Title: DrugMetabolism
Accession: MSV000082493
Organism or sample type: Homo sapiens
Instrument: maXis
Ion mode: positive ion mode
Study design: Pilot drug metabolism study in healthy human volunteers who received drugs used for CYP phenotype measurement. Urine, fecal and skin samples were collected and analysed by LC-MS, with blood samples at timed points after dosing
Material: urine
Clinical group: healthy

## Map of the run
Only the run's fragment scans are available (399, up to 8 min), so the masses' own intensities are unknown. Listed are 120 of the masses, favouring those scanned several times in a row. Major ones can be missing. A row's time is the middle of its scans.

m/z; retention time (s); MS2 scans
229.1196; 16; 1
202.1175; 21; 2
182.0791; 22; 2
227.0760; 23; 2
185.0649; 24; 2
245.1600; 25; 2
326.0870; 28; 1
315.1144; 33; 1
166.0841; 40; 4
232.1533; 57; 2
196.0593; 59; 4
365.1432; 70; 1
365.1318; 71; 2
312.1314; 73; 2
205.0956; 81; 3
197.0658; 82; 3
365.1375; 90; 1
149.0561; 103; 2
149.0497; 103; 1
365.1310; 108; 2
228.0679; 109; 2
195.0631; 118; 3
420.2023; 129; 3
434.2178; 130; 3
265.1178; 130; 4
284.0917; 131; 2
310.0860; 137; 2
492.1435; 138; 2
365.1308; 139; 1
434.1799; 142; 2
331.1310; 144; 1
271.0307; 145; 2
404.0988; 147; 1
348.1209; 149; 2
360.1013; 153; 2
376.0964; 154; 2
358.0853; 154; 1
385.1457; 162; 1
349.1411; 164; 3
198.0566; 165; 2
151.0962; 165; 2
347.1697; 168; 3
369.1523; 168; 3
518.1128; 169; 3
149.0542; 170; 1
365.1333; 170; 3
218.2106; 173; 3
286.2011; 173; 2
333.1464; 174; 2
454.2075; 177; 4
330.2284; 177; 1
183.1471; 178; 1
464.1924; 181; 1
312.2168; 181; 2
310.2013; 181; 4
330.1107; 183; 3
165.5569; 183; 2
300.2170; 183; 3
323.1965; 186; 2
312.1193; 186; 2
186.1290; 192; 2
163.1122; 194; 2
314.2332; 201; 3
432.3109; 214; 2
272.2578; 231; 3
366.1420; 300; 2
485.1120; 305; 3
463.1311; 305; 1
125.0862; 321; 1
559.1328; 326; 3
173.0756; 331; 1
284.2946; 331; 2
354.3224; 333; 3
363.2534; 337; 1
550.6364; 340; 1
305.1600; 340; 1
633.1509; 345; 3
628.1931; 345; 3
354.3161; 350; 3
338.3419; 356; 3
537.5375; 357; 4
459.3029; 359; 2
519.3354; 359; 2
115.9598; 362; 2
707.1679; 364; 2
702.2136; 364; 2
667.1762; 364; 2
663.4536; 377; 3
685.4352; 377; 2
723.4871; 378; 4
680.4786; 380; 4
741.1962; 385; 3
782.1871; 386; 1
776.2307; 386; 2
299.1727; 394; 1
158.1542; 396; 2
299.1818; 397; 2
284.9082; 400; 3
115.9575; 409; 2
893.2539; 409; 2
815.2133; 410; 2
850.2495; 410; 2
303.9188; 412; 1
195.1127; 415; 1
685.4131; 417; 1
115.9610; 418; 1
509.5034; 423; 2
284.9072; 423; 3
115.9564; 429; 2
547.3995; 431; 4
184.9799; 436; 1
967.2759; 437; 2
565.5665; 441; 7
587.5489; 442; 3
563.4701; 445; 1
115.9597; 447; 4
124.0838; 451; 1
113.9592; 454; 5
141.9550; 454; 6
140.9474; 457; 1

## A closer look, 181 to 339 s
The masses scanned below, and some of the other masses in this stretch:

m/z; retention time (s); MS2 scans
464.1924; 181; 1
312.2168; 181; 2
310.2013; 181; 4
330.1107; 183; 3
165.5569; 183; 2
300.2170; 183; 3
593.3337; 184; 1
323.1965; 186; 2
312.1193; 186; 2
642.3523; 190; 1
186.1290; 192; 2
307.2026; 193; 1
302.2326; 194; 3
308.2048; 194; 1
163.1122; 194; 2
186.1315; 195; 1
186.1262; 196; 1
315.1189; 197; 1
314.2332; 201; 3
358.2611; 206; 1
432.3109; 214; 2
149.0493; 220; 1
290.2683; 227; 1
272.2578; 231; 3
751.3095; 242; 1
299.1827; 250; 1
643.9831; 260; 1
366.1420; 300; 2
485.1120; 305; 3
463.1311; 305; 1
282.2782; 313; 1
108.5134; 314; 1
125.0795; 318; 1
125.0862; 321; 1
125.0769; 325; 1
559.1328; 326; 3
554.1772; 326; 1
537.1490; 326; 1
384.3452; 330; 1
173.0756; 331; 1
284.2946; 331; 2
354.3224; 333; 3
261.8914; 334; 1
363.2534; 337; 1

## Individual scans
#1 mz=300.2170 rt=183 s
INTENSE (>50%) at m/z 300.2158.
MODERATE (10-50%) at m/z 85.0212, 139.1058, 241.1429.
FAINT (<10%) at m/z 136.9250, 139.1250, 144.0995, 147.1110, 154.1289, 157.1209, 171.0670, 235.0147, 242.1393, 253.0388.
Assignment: Ion formula probably C16H30NO4+. A better scan would help confirm this.

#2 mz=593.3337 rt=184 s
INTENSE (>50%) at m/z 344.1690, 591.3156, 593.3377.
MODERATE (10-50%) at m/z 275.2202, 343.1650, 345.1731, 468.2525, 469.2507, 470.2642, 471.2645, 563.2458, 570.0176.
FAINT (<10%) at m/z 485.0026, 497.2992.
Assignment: Ion formula probably C33H45N4O6+. Confidence 0.68.
Fragment ions:
  593.3377 = C33H45N4O6+ (precursor)
  497.2992 = C29H41N2O5+ (C4H4N2O lost)
  471.2645 = C30H35N2O3+
  469.2507 = C30H33N2O3+
  468.2525 = C31H34NO3+
Candidates for C33H44N4O6 [M+H]+, with the chance of each:
  Urobilinogen, CCC1=C(C)C(Cc2[nH]c(Cc3[nH]c(CC4NC(=O)C(C)=C4CC)c(C)c3CCC(=O)O)c(CCC(=O)O)c2C)NC1=O 0.46
  none of these 0.54

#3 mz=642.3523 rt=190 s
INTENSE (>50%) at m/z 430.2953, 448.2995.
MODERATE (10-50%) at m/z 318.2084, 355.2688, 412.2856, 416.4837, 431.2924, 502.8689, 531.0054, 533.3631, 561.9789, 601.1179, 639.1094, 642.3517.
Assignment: Ion formula probably C32H52NO12+. A better scan would help confirm this.

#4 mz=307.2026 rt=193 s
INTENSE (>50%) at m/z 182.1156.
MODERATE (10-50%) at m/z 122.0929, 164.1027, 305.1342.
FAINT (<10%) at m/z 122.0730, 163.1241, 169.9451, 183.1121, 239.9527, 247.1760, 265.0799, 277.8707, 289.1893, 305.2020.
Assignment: Candidate ion formulas, none certain: C17H27N2O3+ 0.49.

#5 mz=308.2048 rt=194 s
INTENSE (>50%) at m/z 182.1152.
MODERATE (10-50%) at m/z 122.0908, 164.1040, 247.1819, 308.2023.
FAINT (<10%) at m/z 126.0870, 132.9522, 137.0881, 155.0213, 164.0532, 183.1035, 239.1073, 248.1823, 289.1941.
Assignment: Ion formula probably C17H27N2O3+. What was isolated is the M+1 isotope of that ion. Confidence 0.75.

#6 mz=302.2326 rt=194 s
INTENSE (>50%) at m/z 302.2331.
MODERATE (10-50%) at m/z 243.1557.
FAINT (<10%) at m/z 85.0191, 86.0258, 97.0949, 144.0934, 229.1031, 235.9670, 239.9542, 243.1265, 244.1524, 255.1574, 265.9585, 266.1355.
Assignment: Ion formula probably C16H32NO4+. A better scan would help confirm this.

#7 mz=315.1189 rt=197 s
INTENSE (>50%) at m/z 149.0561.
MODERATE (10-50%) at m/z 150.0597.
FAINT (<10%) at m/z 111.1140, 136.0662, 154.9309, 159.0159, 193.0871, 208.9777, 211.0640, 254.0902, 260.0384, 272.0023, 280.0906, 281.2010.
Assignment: Ion formula probably C18H19O5+. A better scan would help confirm this. Much of the strong signal is not assigned to this ion.

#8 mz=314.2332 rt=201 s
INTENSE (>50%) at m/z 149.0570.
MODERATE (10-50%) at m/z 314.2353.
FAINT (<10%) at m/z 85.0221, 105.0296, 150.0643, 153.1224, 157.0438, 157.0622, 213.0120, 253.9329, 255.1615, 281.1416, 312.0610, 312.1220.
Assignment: Ion formula probably C17H32NO4+. A better scan would help confirm this. Much of the strong signal is not assigned to this ion.

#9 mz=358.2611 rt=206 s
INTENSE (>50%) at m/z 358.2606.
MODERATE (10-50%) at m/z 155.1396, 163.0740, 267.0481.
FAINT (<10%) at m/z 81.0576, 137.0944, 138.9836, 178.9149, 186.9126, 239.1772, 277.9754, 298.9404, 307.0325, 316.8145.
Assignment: Ion formula probably C19H36NO5+. A better scan would help confirm this.

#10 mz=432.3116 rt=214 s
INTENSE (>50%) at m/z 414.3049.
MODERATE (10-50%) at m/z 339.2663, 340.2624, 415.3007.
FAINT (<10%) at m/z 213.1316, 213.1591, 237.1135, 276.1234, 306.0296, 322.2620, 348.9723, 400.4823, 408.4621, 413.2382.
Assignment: Composition C26H42NO4+; not identified further.

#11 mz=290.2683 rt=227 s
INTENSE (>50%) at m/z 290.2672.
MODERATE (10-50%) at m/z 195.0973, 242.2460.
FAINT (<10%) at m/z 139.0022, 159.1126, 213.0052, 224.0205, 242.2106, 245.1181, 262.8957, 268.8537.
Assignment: Ion formula probably C16H36NO3+.

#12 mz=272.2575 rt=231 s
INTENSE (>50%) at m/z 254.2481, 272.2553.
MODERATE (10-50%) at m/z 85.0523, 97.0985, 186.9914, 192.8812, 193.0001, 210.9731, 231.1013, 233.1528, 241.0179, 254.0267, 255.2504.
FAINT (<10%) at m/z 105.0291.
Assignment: Ion formula probably C16H34NO2+.

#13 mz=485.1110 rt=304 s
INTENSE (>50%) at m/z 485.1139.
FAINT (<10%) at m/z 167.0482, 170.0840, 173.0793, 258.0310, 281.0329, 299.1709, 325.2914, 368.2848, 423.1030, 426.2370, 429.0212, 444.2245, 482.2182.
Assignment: Ion formula probably C23H21F3N2NaO3S+. This ion alone may not settle the call.

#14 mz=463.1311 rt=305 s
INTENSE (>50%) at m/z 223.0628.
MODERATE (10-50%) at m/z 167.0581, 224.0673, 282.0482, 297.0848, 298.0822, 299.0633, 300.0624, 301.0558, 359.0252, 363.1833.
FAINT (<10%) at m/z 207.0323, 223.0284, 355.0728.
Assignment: Likely siloxane background ion. Confidence 0.76.

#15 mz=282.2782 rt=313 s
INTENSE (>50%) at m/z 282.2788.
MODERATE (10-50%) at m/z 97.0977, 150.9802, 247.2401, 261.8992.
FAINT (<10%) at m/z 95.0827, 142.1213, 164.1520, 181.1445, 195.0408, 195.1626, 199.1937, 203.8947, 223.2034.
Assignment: Ion formula probably C18H36NO+.

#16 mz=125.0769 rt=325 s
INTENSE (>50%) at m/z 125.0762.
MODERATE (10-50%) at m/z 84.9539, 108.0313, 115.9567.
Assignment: Likely inorganic or metal-containing ion. A better scan would help confirm this. Confidence 0.68.

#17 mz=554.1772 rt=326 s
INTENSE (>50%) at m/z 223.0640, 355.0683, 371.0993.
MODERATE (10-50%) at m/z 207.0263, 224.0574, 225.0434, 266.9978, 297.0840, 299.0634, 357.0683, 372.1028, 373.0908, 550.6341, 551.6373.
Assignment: Likely siloxane background ion. Confidence 0.95.

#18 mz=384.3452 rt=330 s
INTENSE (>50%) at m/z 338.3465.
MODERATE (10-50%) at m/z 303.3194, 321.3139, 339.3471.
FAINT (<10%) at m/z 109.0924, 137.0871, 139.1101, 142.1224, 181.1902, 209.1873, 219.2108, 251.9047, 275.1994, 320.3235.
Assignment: Composition C23H46NO3+; not identified further. A better scan would help confirm this. Much of the strong signal is not assigned to this ion.

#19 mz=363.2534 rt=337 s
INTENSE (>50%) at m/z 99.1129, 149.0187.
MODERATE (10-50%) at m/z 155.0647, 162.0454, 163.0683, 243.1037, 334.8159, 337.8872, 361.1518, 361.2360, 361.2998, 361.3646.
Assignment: Ion formula probably C22H35O4+. A better scan would help confirm this. Much of the strong signal is not assigned to this ion.

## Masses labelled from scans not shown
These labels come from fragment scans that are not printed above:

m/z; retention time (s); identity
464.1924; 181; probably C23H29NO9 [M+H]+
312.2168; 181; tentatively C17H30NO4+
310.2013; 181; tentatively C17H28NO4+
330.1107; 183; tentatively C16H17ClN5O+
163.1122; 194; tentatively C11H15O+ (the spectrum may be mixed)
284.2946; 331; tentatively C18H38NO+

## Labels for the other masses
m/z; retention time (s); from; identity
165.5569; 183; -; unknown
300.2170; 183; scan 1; tentatively C16H30NO4+
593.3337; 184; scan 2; tentatively C33H45N4O6+
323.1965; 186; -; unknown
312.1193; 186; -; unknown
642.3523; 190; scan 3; tentatively C32H52NO12+
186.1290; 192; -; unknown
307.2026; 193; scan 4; unknown
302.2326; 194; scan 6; tentatively C16H32NO4+
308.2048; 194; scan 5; perhaps an isotope peak of C17H27N2O3+
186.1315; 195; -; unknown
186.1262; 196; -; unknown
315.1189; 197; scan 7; tentatively C18H19O5+ (the spectrum may be mixed)
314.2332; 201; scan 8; tentatively C17H32NO4+ (the spectrum may be mixed)
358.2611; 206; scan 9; tentatively C19H36NO5+
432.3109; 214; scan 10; probably C26H42NO4+
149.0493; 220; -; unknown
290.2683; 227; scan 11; tentatively C16H36NO3+
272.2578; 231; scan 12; tentatively C16H34NO2+
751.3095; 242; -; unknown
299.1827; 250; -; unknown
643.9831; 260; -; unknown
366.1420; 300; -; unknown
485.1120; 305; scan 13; tentatively C23H21F3N2NaO3S+
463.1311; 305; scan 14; probably a siloxane background ion
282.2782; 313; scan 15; tentatively C18H36NO+
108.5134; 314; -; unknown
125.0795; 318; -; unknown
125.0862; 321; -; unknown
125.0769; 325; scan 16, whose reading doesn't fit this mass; unknown
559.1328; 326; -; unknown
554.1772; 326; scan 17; probably a siloxane background ion
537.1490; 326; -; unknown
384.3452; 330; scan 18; probably C23H46NO3+ (the spectrum may be mixed)
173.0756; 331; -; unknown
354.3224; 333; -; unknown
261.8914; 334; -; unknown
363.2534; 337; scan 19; tentatively C22H35O4+ (the spectrum may be mixed)